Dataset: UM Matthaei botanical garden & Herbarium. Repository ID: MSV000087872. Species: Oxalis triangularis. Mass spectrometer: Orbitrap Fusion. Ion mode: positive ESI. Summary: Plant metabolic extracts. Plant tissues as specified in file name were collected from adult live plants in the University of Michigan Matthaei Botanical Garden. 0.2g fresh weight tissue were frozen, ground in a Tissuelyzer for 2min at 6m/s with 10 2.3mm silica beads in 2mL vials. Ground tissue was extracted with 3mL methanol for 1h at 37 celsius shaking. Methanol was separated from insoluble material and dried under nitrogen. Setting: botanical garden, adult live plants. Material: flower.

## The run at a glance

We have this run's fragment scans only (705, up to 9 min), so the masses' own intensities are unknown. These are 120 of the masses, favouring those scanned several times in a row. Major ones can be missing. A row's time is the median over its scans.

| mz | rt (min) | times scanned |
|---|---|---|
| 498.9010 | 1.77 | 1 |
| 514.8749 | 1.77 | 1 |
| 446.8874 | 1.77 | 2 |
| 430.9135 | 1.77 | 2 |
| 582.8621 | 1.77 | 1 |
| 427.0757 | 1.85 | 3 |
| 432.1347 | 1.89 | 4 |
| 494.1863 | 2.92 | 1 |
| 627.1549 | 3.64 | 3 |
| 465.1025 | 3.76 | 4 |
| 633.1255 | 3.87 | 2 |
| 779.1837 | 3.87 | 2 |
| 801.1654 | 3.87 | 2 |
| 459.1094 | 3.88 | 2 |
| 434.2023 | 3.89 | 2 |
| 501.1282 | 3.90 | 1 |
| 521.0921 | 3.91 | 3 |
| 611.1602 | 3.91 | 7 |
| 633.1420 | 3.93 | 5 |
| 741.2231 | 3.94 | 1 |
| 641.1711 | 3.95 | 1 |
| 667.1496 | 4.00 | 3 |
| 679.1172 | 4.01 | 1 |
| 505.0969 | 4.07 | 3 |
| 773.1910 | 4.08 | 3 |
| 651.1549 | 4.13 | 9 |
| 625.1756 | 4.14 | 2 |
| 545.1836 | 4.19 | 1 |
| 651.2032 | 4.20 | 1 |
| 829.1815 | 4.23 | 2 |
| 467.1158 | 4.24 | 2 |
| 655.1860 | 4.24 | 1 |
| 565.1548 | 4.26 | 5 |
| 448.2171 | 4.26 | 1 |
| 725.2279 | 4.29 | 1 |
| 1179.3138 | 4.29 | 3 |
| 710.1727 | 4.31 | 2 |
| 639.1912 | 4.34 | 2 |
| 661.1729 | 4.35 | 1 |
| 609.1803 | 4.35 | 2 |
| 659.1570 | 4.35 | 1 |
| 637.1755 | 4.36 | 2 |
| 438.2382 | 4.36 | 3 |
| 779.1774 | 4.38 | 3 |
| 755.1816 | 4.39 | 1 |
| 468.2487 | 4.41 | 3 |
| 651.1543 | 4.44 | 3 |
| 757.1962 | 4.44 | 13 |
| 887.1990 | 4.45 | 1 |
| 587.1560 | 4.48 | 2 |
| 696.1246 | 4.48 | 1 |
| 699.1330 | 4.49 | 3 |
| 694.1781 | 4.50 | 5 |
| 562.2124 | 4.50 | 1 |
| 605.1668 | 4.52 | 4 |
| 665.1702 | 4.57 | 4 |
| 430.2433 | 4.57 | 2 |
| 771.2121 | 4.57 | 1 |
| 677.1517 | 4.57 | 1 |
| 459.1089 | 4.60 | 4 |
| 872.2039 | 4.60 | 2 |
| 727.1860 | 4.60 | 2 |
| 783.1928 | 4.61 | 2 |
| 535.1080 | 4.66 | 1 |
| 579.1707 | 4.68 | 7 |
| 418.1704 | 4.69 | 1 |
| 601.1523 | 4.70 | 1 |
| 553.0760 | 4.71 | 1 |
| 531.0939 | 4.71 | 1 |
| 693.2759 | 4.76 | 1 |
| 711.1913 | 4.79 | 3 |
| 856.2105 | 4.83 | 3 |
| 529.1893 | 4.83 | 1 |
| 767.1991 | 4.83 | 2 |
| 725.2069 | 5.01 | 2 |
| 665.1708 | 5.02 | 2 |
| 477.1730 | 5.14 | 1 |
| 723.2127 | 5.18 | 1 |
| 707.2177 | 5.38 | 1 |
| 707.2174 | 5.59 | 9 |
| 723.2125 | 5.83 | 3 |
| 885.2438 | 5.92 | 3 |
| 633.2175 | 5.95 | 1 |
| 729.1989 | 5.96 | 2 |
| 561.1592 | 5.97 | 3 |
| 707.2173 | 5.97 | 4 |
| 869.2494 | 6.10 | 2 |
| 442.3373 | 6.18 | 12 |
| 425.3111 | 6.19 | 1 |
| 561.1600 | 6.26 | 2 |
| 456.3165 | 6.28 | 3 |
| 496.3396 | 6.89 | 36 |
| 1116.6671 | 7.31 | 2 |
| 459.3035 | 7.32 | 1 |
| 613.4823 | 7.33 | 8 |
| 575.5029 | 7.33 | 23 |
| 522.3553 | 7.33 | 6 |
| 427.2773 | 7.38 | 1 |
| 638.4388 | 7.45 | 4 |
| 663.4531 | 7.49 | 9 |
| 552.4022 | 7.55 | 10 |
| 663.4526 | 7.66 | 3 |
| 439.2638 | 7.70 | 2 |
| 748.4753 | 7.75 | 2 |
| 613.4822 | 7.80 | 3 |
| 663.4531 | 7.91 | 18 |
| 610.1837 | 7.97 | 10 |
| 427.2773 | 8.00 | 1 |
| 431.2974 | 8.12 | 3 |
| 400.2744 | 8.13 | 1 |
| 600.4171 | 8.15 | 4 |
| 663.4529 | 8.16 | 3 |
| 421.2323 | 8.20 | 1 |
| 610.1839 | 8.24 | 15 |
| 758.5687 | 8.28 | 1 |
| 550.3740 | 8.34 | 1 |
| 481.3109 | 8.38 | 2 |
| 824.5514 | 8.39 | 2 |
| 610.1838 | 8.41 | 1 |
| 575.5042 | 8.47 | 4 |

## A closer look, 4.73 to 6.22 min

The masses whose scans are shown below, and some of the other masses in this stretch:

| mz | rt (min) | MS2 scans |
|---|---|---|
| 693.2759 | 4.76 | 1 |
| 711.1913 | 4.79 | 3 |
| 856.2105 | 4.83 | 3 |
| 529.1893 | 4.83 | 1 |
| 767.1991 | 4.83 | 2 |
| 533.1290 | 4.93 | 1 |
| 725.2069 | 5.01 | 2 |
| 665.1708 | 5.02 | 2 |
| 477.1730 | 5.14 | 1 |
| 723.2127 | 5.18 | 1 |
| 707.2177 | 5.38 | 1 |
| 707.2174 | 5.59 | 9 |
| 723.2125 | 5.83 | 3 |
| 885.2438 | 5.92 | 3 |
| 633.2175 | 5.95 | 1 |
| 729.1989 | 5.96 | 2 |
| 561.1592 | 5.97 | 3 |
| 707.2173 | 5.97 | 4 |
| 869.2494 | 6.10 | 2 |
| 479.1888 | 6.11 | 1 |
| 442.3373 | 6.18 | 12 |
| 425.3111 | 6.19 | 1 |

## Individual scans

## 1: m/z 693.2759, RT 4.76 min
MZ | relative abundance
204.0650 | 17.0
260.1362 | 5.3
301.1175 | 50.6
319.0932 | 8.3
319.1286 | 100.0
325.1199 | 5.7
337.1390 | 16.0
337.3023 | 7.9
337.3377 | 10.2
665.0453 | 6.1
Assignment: Likely formula C35H40N4O11 ([M+H]+, ion C35H41N4O11+). Estimated probability 0.72. Class: Tetrapyrroles and derivatives.
Structure candidates for C35H40N4O11 [M+H]+, most likely first:
  COC(=O)C1C(=O)c2c([nH]c(Cc3[nH]c(C=O)c(C)c3CCO)c2C)C1c1[nH]c(C=C2NC(=O)C(C(O)CO)=C2CO)c(C)c1CCC(=O)O (in silico), p=0.11
  something else, p=0.89
Peak formulas, by exact mass:
  337.1390: C16H21N2O6+
  325.1199: C18H17N2O4+
  319.1286: C16H19N2O5+
  319.0932: C15H15N2O6+
  301.1175: C16H17N2O4+
  204.0650: C11H10NO3+

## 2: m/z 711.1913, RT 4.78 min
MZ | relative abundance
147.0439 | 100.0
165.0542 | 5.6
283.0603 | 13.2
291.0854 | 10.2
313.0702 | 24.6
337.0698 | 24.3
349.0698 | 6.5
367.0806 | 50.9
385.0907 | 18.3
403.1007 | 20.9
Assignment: Likely formula C35H34O16 ([M+H]+, ion C35H35O16+). Estimated probability 0.99. Class: Flavonoids.
Peak formulas, by exact mass:
  403.1007: C20H19O9+
  385.0907: C20H17O8+
  367.0806: C20H15O7+
  349.0698: C20H13O6+
  337.0698: C19H13O6+
  313.0702: C17H13O6+
  291.0854: C15H15O6+
  283.0603: C16H11O5+
  165.0542: C9H9O3+
  147.0439: C9H7O2+

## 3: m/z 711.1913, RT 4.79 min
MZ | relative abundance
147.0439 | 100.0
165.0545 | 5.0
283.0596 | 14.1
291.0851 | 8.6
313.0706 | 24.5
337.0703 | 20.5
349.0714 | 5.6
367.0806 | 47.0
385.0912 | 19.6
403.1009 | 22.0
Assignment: Likely formula C35H34O16 ([M+H]+, ion C35H35O16+). Estimated probability 0.99. Class: Flavonoids.
Peak formulas, by exact mass:
  403.1009: C20H19O9+
  385.0912: C20H17O8+
  367.0806: C20H15O7+
  349.0714: C20H13O6+
  337.0703: C19H13O6+
  313.0706: C17H13O6+
  283.0596: C16H11O5+
  165.0545: C9H9O3+
  147.0439: C9H7O2+

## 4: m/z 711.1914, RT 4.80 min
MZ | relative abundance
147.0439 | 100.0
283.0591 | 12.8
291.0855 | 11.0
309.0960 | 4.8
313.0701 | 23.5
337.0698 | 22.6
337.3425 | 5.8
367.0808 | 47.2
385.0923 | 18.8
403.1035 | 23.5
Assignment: Likely formula C35H34O16 ([M+H]+, ion C35H35O16+). Estimated probability 0.99. Class: Flavonoids.
Peak formulas, by exact mass:
  403.1035: C20H19O9+
  385.0923: C20H17O8+
  367.0808: C20H15O7+
  337.0698: C19H13O6+
  313.0701: C17H13O6+
  309.0960: C15H17O7+
  291.0855: C15H15O6+
  283.0591: C16H11O5+
  147.0439: C9H7O2+

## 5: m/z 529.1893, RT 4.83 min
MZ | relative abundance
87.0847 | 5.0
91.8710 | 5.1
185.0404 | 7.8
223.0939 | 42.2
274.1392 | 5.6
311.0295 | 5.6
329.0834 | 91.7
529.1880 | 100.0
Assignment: Likely formula C22H34O13 ([M+Na]+, ion C22H34NaO13+). Estimated probability 0.97. Class: Saccharolipids.
Peak formulas, by exact mass:
  529.1880: precursor
  329.0834: C12H18NaO9+
  223.0939: C10H16NaO4+

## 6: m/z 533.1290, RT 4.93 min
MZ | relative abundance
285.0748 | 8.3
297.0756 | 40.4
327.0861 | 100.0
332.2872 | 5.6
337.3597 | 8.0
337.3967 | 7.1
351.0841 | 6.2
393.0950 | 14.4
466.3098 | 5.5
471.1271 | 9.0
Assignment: Likely formula C25H24O13 ([M+H]+, ion C25H25O13+). A better scan would help confirm this. Estimated probability 0.93.
Peak formulas, by exact mass:
  471.1271: C24H23O10+ (loss of CH2O3)
  327.0861: C18H15O6+
  297.0756: C17H13O5+
  285.0748: C16H13O5+

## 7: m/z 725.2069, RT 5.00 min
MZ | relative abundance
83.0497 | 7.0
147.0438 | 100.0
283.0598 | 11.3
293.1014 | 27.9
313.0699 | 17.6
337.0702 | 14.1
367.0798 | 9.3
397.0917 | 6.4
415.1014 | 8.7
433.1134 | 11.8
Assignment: Likely formula C36H36O16 ([M+H]+, ion C36H37O16+). Estimated probability 0.92. Class: Flavonoids.
Structure candidates for C36H36O16 [M+H]+, most likely first:
  CC1OC(OC2C(c3c(O)cc4oc(-c5ccc(O)cc5)cc(=O)c4c3O)OC(CO)C(O)C2O)C(O)C(O)C1OC(=O)C=Cc1ccc(O)cc1 (in silico), p=0.13
  something else, p=0.87
Peak formulas, by exact mass:
  433.1134: C21H21O10+
  415.1014: C21H19O9+
  397.0917: C21H17O8+
  367.0798: C20H15O7+
  337.0702: C19H13O6+
  313.0699: C17H13O6+
  293.1014: C15H17O6+
  283.0598: C16H11O5+
  147.0438: C9H7O2+
  83.0497: C5H7O+

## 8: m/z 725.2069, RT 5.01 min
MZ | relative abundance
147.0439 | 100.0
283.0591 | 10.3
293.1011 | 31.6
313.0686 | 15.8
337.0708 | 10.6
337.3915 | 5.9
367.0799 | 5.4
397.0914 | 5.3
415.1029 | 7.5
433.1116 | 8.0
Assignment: Likely formula C36H36O16 ([M+H]+, ion C36H37O16+). Estimated probability 0.91. Class: Flavonoids.
Structure candidates for C36H36O16 [M+H]+, most likely first:
  CC1OC(OC2C(c3c(O)cc4oc(-c5ccc(O)cc5)cc(=O)c4c3O)OC(CO)C(O)C2O)C(O)C(O)C1OC(=O)C=Cc1ccc(O)cc1 (in silico), p=0.13
  something else, p=0.87
Peak formulas, by exact mass:
  433.1116: C21H21O10+
  415.1029: C21H19O9+
  397.0914: C21H17O8+
  367.0799: C20H15O7+
  337.0708: C19H13O6+
  293.1011: C15H17O6+
  283.0591: C16H11O5+
  147.0439: C9H7O2+

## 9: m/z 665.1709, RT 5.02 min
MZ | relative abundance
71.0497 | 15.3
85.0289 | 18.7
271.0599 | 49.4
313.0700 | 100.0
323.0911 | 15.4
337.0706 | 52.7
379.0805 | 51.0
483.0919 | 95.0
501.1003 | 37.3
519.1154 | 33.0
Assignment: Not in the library, but it fragments like isovitexin 2''-O-rhamnoside (CC1OC(OC2C(c3c(O)cc4oc(-c5ccc(O)cc5)cc(=O)c4c3O)OC(CO)C(O)C2O)C(O)C(O)C1O) offset by +86.0004 = +C3H2O3. (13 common, 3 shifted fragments) Ion C30H33O17+, neutral C30H32O17. The formula is firmer than the structure.
Peak formulas, by exact mass:
  519.1154: C24H23O13+ (loss of C6H10O4)
  483.0919: C24H19O11+ (loss of C6H14O6)
  379.0805: C21H15O7+
  337.0706: C19H13O6+
  323.0911: C19H15O5+
  313.0700: C17H13O6+
  271.0599: C15H11O5+
  85.0289: C4H5O2+
  71.0497: C4H7O+

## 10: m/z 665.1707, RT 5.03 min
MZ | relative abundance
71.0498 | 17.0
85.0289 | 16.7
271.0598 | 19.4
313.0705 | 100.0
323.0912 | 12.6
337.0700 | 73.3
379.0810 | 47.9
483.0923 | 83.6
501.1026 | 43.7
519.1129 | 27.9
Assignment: Likely formula C30H32O17 ([M+H]+, ion C30H33O17+). Estimated probability 0.98. Class: Flavonoids.
Structure candidates for C30H32O17 [M+H]+, most likely first:
  CC1OC(OC2C(c3c(O)cc4oc(-c5ccc(O)cc5)cc(=O)c4c3O)OC(COC(=O)CC(=O)O)C(O)C2O)C(O)C(O)C1O (in silico), p=0.14
  something else, p=0.86
Peak formulas, by exact mass:
  519.1129: C24H23O13+ (loss of C6H10O4)
  501.1026: C24H21O12+ (loss of C6H12O5)
  483.0923: C24H19O11+ (loss of C6H14O6)
  379.0810: C21H15O7+
  337.0700: C19H13O6+
  323.0912: C19H15O5+
  313.0705: C17H13O6+
  271.0598: C15H11O5+
  85.0289: C4H5O2+
  71.0498: C4H7O+

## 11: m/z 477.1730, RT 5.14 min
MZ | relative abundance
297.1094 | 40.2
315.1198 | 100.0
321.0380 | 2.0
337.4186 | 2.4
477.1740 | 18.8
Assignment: Ion formula C22H30NaO10+; adduct and structure open. Estimated probability 0.94.
Peak formulas, by exact mass:
  477.1740: precursor
  315.1198: C16H20NaO5+ (loss of C6H10O5)
  297.1094: C16H18NaO4+ (loss of C6H12O6)

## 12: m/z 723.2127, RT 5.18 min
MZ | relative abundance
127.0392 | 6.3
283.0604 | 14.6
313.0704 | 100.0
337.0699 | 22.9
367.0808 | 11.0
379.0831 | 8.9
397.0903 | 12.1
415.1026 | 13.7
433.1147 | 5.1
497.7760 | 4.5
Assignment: Ion formula C33H39O18+; adduct and structure open. Estimated probability 0.97.
Peak formulas, by exact mass:
  433.1147: C21H21O10+
  415.1026: C21H19O9+
  397.0903: C21H17O8+
  379.0831: C21H15O7+
  367.0808: C20H15O7+
  337.0699: C19H13O6+
  313.0704: C17H13O6+
  283.0604: C16H11O5+
  127.0392: C6H7O3+

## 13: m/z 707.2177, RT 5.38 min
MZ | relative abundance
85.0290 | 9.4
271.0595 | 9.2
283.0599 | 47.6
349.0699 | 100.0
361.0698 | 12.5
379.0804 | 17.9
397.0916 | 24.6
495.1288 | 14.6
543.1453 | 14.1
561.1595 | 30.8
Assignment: Tentative composition C33H39O17+. Estimated probability 0.84.
Peak formulas, by exact mass:
  561.1595: C27H29O13+ (loss of C6H10O4)
  495.1288: C26H23O10+
  397.0916: C21H17O8+
  379.0804: C21H15O7+
  361.0698: C21H13O6+
  349.0699: C20H13O6+
  283.0599: C16H11O5+
  271.0595: C15H11O5+
  85.0290: C4H5O2+

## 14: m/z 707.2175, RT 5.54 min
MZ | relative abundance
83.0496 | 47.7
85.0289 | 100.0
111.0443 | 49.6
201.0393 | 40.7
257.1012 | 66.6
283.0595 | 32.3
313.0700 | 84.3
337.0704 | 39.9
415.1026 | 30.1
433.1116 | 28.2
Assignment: Tentative composition C33H39O17+. Estimated probability 0.89. Class: Flavonoids.
Peak formulas, by exact mass:
  433.1116: C21H21O10+
  415.1026: C21H19O9+
  337.0704: C19H13O6+
  313.0700: C17H13O6+
  283.0595: C16H11O5+
  257.1012: C12H17O6+
  201.0393: C8H9O6+
  111.0443: C6H7O2+
  85.0289: C4H5O2+
  83.0496: C5H7O+

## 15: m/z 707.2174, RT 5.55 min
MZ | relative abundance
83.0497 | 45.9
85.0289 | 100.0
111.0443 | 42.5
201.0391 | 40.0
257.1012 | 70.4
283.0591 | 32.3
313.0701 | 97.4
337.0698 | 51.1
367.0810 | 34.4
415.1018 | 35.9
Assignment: Tentative composition C33H39O17+. Estimated probability 0.89. Class: Flavonoids.
Peak formulas, by exact mass:
  415.1018: C21H19O9+
  367.0810: C20H15O7+
  337.0698: C19H13O6+
  313.0701: C17H13O6+
  283.0591: C16H11O5+
  257.1012: C12H17O6+
  201.0391: C8H9O6+
  111.0443: C6H7O2+
  85.0289: C4H5O2+
  83.0497: C5H7O+

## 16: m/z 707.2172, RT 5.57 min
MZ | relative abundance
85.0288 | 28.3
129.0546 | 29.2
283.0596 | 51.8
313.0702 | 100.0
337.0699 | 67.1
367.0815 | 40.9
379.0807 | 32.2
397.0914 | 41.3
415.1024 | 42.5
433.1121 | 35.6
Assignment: Likely formula C33H38O17 ([M+H]+, ion C33H39O17+). Estimated probability 0.70. Class: Flavonoids.
Peak formulas, by exact mass:
  433.1121: C21H21O10+
  415.1024: C21H19O9+
  397.0914: C21H17O8+
  379.0807: C21H15O7+
  367.0815: C20H15O7+
  337.0699: C19H13O6+
  313.0702: C17H13O6+
  283.0596: C16H11O5+
  129.0546: C6H9O3+
  85.0288: C4H5O2+

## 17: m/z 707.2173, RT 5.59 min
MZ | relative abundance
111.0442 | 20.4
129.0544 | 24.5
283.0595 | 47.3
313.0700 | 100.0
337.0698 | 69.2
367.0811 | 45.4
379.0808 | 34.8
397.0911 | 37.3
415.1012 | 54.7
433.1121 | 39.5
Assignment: Tentative composition C33H39O17+. Estimated probability 0.89. Class: Flavonoids.
Peak formulas, by exact mass:
  433.1121: C21H21O10+
  415.1012: C21H19O9+
  397.0911: C21H17O8+
  379.0808: C21H15O7+
  367.0811: C20H15O7+
  337.0698: C19H13O6+
  313.0700: C17H13O6+
  283.0595: C16H11O5+
  129.0544: C6H9O3+
  111.0442: C6H7O2+

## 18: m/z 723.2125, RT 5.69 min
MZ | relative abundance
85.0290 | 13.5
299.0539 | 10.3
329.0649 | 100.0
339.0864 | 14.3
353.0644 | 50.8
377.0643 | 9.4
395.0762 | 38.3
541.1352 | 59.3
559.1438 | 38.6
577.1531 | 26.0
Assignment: Tentative composition C33H39O18+. Estimated probability 0.76.
Peak formulas, by exact mass:
  577.1531: C27H29O14+ (loss of C6H10O4)
  559.1438: C27H27O13+ (loss of C6H12O5)
  541.1352: C27H25O12+ (loss of C6H14O6)
  395.0762: C21H15O8+
  377.0643: C21H13O7+
  353.0644: C19H13O7+
  339.0864: C19H15O6+
  329.0649: C17H13O7+
  299.0539: C16H11O6+
  85.0290: C4H5O2+

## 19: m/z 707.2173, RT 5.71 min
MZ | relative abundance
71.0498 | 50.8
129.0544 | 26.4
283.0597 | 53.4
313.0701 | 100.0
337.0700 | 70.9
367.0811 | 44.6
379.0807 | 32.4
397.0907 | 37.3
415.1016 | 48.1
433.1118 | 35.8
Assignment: Likely formula C33H38O17 ([M+H]+, ion C33H39O17+). Estimated probability 0.70. Class: Flavonoids.
Peak formulas, by exact mass:
  433.1118: C21H21O10+
  415.1016: C21H19O9+
  397.0907: C21H17O8+
  379.0807: C21H15O7+
  367.0811: C20H15O7+
  337.0700: C19H13O6+
  313.0701: C17H13O6+
  283.0597: C16H11O5+
  129.0544: C6H9O3+
  71.0498: C4H7O+

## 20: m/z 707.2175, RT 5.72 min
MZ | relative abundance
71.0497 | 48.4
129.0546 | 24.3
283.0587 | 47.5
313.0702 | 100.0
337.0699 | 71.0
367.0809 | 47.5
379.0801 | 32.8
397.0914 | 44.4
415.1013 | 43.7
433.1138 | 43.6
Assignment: Tentative composition C33H39O17+. Estimated probability 0.89. Class: Flavonoids.
Peak formulas, by exact mass:
  433.1138: C21H21O10+
  415.1013: C21H19O9+
  397.0914: C21H17O8+
  379.0801: C21H15O7+
  367.0809: C20H15O7+
  337.0699: C19H13O6+
  313.0702: C17H13O6+
  129.0546: C6H9O3+
  71.0497: C4H7O+

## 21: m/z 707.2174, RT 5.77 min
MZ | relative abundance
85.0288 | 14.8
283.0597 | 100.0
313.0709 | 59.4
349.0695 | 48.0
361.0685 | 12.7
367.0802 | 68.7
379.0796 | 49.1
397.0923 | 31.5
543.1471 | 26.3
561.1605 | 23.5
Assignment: Tentative composition C33H39O17+. Estimated probability 0.84. Class: Flavonoids.
Peak formulas, by exact mass:
  561.1605: C27H29O13+ (loss of C6H10O4)
  397.0923: C21H17O8+
  367.0802: C20H15O7+
  349.0695: C20H13O6+
  313.0709: C17H13O6+
  283.0597: C16H11O5+
  85.0288: C4H5O2+

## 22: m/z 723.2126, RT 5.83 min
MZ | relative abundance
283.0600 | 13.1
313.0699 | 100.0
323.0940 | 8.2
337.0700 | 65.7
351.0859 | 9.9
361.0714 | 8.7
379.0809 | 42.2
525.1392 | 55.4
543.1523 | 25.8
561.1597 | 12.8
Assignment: Likely formula C33H38O18 ([M+H]+, ion C33H39O18+). Estimated probability 0.71.
Peak formulas, by exact mass:
  561.1597: C27H29O13+ (loss of C6H10O5)
  543.1523: C27H27O12+ (loss of C6H12O6)
  525.1392: C27H25O11+ (loss of C6H14O7)
  379.0809: C21H15O7+
  361.0714: C21H13O6+
  351.0859: C20H15O6+
  337.0700: C19H13O6+
  313.0699: C17H13O6+
  283.0600: C16H11O5+

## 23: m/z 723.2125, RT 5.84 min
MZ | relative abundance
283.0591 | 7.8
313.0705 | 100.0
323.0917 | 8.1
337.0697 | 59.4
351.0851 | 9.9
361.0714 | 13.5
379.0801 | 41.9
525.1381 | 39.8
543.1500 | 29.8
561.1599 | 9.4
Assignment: Likely formula C33H38O18 ([M+H]+, ion C33H39O18+). Estimated probability 0.71.
Peak formulas, by exact mass:
  561.1599: C27H29O13+ (loss of C6H10O5)
  543.1500: C27H27O12+ (loss of C6H12O6)
  525.1381: C27H25O11+ (loss of C6H14O7)
  379.0801: C21H15O7+
  361.0714: C21H13O6+
  351.0851: C20H15O6+
  337.0697: C19H13O6+
  323.0917: C19H15O5+
  313.0705: C17H13O6+
  283.0591: C16H11O5+

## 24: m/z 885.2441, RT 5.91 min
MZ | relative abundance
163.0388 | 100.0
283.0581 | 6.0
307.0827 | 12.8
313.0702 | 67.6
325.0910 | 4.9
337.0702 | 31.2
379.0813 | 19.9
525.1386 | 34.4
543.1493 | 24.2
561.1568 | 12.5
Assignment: Tentative composition C42H45O21+. Estimated probability 0.51.
Peak formulas, by exact mass:
  543.1493: C27H27O12+
  525.1386: C27H25O11+
  379.0813: C21H15O7+
  337.0702: C19H13O6+
  325.0910: C15H17O8+
  313.0702: C17H13O6+
  307.0827: C15H15O7+
  163.0388: C9H7O3+

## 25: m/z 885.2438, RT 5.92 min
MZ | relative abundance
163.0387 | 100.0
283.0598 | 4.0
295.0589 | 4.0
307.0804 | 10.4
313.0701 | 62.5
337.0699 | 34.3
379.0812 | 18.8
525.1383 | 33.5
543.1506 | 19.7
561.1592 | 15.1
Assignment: Tentative composition C42H45O21+. Estimated probability 0.51.
Peak formulas, by exact mass:
  561.1592: C27H29O13+
  543.1506: C27H27O12+
  525.1383: C27H25O11+
  379.0812: C21H15O7+
  337.0699: C19H13O6+
  313.0701: C17H13O6+
  307.0804: C15H15O7+
  295.0589: C17H11O5+
  163.0387: C9H7O3+

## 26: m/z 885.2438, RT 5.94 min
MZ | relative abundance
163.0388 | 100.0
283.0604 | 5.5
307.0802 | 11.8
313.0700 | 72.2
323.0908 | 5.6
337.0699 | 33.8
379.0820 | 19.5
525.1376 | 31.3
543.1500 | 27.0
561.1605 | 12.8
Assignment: Tentative composition C42H45O21+. Estimated probability 0.51.
Peak formulas, by exact mass:
  561.1605: C27H29O13+
  543.1500: C27H27O12+
  525.1376: C27H25O11+
  379.0820: C21H15O7+
  337.0699: C19H13O6+
  323.0908: C19H15O5+
  313.0700: C17H13O6+
  307.0802: C15H15O7+
  283.0604: C16H11O5+
  163.0388: C9H7O3+

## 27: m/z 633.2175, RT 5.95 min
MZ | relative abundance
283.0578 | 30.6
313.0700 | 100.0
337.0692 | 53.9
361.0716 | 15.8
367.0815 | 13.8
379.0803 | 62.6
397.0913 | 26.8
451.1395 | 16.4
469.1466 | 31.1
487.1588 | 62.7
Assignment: Likely formula C31H36O14 ([M+H]+, ion C31H37O14+). Estimated probability 0.92. Class: Flavonoids.
Peak formulas, by exact mass:
  487.1588: C25H27O10+ (loss of C6H10O4)
  451.1395: C25H23O8+ (loss of C6H14O6)
  397.0913: C21H17O8+
  379.0803: C21H15O7+
  367.0815: C20H15O7+
  313.0700: C17H13O6+

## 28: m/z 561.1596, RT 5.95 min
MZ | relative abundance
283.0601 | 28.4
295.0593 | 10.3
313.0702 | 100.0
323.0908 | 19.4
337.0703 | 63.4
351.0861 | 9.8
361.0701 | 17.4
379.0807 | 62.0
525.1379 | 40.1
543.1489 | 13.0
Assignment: Likely formula C27H28O13 ([M+H]+, ion C27H29O13+). Estimated probability 0.97. Class: Flavonoids.
Peak formulas, by exact mass:
  543.1489: C27H27O12+ (loss of H2O)
  525.1379: C27H25O11+ (loss of 2 H2O)
  379.0807: C21H15O7+ (loss of C6H14O6)
  351.0861: C20H15O6+
  337.0703: C19H13O6+
  323.0908: C19H15O5+
  313.0702: C17H13O6+
  295.0593: C17H11O5+
  283.0601: C16H11O5+

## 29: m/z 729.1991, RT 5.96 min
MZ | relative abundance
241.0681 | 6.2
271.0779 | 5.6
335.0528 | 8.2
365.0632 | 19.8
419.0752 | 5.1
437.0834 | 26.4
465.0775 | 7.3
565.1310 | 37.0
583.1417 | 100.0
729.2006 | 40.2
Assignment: Likely formula C33H38O17 ([M+Na]+, ion C33H38NaO17+). Estimated probability 0.94. Class: Flavonoids.
Peak formulas, by exact mass:
  729.2006: precursor
  583.1417: C27H28NaO13+ (loss of C6H10O4)
  565.1310: C27H26NaO12+ (loss of C6H12O5)
  465.0775: C22H18NaO10+
  437.0834: C21H18NaO9+
  365.0632: C18H14NaO7+
  335.0528: C17H12NaO6+
  271.0779: C10H16NaO7+
  241.0681: C9H14NaO6+

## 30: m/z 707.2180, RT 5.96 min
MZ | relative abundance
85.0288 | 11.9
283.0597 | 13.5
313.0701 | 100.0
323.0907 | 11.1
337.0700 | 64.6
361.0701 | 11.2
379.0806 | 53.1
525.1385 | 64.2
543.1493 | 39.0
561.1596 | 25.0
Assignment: Comes out with scan 29, and the two masses fit one molecule, C33H38O17, as [M+Na]+ there and [M+H]+ here. So this ion is probably C33H39O17+.
Peak formulas, by exact mass:
  561.1596: C27H29O13+ (loss of C6H10O4)
  543.1493: C27H27O12+ (loss of C6H12O5)
  525.1385: C27H25O11+ (loss of C6H14O6)
  379.0806: C21H15O7+
  361.0701: C21H13O6+
  337.0700: C19H13O6+
  323.0907: C19H15O5+
  313.0701: C17H13O6+
  283.0597: C16H11O5+
  85.0288: C4H5O2+

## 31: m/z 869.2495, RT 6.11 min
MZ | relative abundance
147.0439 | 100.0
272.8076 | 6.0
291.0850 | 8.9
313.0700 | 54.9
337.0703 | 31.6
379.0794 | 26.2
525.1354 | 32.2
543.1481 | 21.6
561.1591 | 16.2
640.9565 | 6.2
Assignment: Tentative composition C42H45O20+. This ion alone may not settle the call. Estimated probability 0.56.
Peak formulas, by exact mass:
  561.1591: C27H29O13+
  543.1481: C27H27O12+
  337.0703: C19H13O6+
  313.0700: C17H13O6+
  147.0439: C9H7O2+

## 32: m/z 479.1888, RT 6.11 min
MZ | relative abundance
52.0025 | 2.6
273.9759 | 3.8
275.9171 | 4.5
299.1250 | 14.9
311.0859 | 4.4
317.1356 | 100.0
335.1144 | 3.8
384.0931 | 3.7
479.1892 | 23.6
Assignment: Tentative composition C22H32NaO10+. Estimated probability 0.85.
Peak formulas, by exact mass:
  479.1892: precursor
  317.1356: C16H22NaO5+ (loss of C6H10O5)
  299.1250: C16H20NaO4+ (loss of C6H12O6)

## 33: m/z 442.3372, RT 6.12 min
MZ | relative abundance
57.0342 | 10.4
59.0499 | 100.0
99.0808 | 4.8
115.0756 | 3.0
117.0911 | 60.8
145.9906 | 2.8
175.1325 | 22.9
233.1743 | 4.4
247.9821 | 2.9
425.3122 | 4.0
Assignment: Likely PPG (7), CC(O)COC(C)COC(C)COC(C)COC(C)COC(C)COC(C)CO (C21H44O8, [M+NH4]+). Estimated probability 0.86. Class: Organooxygen compounds.
Structure candidates for C21H44O8 [M+NH4]+, most likely first:
  PPG (7), CC(O)COC(C)COC(C)COC(C)COC(C)COC(C)COC(C)CO, p=0.86
  CC(O)COCC(C)OCC(C)OCC(C)OCC(C)OCC(C)OCC(C)O, p=0.03
  something else, p=0.11
Peak formulas, by exact mass:
  233.1743: C12H25O4+
  175.1325: C9H19O3+
  117.0911: C6H13O2+
  99.0808: C6H11O+
  59.0499: C3H7O+
  57.0342: C3H5O+

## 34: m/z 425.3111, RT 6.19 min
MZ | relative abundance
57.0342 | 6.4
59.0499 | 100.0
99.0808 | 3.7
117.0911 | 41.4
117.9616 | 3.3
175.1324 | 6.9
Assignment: Appears at about the same time as scan 33, and the two masses fit one molecule, C21H44O8, as [M+NH4]+ there and [M+H]+ here. [M+H]+ of C21H44O8: PPG (7), CC(O)COC(C)COC(C)COC(C)COC(C)COC(C)COC(C)CO. Estimated probability 0.97. Class: Organooxygen compounds.
Structure candidates for C21H44O8 [M+H]+, most likely first:
  PPG (7), CC(O)COC(C)COC(C)COC(C)COC(C)COC(C)COC(C)CO, p=0.97
  something else, p=0.03
Peak formulas, by exact mass:
  175.1324: C9H19O3+
  117.0911: C6H13O2+
  59.0499: C3H7O+
  57.0342: C3H5O+

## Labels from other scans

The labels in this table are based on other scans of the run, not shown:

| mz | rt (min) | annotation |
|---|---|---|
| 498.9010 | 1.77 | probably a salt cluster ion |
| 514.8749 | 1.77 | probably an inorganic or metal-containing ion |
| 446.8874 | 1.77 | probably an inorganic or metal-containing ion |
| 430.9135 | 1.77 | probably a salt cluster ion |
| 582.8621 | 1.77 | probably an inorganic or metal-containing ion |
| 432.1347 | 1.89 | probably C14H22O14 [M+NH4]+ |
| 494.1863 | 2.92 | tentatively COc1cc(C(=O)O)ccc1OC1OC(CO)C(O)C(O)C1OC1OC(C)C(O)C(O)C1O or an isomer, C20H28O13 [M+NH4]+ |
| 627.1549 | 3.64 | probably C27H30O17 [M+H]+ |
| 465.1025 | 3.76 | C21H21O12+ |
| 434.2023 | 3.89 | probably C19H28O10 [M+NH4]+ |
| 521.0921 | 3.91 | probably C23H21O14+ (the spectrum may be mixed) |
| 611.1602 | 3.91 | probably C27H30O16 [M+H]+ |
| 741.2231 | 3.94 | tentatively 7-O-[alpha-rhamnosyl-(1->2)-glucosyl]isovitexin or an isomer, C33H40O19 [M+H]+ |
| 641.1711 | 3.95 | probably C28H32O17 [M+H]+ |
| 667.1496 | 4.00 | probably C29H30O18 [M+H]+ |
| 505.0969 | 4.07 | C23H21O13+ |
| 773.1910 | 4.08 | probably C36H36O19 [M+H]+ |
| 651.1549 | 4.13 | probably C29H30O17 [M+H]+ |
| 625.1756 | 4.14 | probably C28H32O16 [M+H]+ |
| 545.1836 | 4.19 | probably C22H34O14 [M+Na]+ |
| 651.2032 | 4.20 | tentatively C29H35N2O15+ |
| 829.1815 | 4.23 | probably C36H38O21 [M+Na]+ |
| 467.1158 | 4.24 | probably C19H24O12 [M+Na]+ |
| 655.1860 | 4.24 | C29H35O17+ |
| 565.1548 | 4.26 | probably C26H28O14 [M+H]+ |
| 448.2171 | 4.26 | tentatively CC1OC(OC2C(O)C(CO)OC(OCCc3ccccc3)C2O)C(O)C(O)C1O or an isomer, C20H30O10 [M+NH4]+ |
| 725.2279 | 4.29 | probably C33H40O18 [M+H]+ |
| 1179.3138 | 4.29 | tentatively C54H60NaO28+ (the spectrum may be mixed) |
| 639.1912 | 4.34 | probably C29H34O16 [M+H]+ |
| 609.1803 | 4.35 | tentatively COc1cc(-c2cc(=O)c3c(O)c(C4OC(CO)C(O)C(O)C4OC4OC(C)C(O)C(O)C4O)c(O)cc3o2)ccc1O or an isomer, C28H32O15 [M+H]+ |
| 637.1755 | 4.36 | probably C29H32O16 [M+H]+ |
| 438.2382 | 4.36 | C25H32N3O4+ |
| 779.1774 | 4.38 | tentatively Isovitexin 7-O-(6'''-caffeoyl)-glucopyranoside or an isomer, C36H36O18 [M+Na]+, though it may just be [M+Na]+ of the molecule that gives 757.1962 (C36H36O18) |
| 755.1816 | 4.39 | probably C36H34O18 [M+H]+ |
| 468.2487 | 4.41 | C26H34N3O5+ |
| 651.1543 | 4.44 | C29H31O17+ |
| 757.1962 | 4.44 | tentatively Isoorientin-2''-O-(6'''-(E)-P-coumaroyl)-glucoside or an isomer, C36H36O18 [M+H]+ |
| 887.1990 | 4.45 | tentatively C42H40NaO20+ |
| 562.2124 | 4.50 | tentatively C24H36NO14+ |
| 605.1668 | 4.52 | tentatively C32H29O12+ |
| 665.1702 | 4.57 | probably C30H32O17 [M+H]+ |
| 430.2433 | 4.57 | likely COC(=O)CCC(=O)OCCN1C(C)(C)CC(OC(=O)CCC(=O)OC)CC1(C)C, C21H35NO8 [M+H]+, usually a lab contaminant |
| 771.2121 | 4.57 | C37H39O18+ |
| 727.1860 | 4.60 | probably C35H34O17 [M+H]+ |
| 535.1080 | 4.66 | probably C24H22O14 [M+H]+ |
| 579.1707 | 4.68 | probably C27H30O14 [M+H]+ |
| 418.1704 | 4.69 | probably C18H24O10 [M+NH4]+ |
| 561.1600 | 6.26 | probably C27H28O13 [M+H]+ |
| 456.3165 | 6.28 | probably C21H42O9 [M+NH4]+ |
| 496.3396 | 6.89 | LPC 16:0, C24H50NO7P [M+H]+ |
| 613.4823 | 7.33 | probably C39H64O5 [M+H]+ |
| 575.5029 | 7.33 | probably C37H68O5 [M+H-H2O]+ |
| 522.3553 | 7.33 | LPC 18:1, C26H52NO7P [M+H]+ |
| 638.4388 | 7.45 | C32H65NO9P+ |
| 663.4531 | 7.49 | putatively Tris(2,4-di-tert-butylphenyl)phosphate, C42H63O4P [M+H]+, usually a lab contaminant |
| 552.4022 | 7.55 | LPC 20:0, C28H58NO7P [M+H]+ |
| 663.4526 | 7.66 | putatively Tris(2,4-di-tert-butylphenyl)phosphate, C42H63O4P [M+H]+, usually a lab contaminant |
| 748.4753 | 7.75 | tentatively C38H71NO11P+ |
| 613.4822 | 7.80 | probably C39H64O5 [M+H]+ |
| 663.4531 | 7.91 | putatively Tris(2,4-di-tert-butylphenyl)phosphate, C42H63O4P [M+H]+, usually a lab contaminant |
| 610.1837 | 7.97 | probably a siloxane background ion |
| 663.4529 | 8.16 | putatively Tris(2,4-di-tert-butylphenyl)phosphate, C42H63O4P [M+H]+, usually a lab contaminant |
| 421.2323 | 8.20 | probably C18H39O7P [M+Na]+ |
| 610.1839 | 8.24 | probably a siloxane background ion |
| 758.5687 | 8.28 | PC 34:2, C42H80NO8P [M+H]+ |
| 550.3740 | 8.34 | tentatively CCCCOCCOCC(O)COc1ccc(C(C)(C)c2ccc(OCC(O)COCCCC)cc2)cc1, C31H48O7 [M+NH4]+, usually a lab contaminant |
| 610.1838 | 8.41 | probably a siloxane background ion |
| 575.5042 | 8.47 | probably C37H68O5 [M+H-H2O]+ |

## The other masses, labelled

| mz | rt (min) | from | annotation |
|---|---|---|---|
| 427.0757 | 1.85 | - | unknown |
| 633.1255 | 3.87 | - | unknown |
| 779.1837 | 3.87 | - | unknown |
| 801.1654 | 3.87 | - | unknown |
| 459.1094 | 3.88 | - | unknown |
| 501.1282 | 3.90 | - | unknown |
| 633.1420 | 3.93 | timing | probably [M+Na]+ of the molecule that gives 611.1602 (C27H30O16) |
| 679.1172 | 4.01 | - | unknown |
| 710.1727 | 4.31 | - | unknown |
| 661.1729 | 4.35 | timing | probably [M+Na]+ of the molecule that gives 639.1912 (C29H34O16) |
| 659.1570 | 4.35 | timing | probably [M+Na]+ of the molecule that gives 637.1755 (C29H32O16) |
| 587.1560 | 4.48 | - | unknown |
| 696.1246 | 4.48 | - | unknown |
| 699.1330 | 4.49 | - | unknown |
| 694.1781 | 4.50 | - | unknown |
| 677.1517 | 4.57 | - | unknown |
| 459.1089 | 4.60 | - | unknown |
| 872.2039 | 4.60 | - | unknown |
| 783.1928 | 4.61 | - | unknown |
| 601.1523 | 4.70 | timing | probably [M+Na]+ of the molecule that gives 579.1707 (C27H30O14) |
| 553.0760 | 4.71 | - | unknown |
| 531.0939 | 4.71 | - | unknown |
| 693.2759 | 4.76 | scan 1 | probably C35H40N4O11 [M+H]+ |
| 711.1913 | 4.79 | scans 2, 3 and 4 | probably C35H34O16 [M+H]+ |
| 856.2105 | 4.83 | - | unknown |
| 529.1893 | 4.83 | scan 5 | probably C22H34O13 [M+Na]+ |
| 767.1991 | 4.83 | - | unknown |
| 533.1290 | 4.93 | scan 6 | probably C25H24O13 [M+H]+ |
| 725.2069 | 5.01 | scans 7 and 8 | probably C36H36O16 [M+H]+ |
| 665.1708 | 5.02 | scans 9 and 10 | probably C30H32O17 [M+H]+ |
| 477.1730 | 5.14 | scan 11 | C22H30NaO10+ |
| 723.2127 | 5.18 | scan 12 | C33H39O18+ |
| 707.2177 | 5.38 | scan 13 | tentatively C33H39O17+ |
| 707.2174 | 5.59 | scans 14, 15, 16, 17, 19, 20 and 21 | probably C33H38O17 [M+H]+ |
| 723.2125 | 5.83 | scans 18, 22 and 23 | probably C33H38O18 [M+H]+ |
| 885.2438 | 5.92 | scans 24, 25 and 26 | tentatively C42H45O21+ |
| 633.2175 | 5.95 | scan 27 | probably C31H36O14 [M+H]+ |
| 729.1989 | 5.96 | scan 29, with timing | probably [M+Na]+ of the molecule that gives 707.2173 (C33H38O17) |
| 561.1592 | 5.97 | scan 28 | probably C27H28O13 [M+H]+ |
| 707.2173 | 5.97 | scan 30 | probably C33H38O17 [M+H]+ |
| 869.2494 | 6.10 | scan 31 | tentatively C42H45O20+ |
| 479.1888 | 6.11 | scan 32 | tentatively C22H32NaO10+ |
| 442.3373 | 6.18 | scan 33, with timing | probably [M+NH4]+ of the molecule that gives 425.3111 (PPG (7)), usually a lab contaminant |
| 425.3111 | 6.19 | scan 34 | PPG (7), C21H44O8 [M+H]+, usually a lab contaminant |
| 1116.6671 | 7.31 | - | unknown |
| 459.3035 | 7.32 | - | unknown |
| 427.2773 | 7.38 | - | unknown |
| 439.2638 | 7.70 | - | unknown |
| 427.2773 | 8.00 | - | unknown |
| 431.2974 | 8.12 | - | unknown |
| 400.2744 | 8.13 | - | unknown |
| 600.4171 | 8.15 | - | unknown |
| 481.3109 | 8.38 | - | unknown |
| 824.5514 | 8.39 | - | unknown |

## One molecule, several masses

- At 3.91 min, 2 masses probably come from one molecule, C27H30O16: 611.1602 [M+H]+ and 633.1420 [M+Na]+.
- At 4.34 min, 2 masses probably come from one molecule, C29H34O16: 639.1912 [M+H]+ and 661.1729 [M+Na]+.
- At 4.36 min, 2 masses probably come from one molecule, C29H32O16: 637.1755 [M+H]+ and 659.1570 [M+Na]+.
- At 4.68 min, 2 masses probably come from one molecule, C27H30O14: 579.1707 [M+H]+ and 601.1523 [M+Na]+.
- At 5.97 min, 2 masses probably come from one molecule, C33H38O17: 707.2173 [M+H]+ and 729.1989 [M+Na]+.
- At 6.19 min, 2 masses probably come from one molecule, PPG (7) (C21H44O8), usually a lab contaminant: 425.3111 [M+H]+ and 442.3373 [M+NH4]+.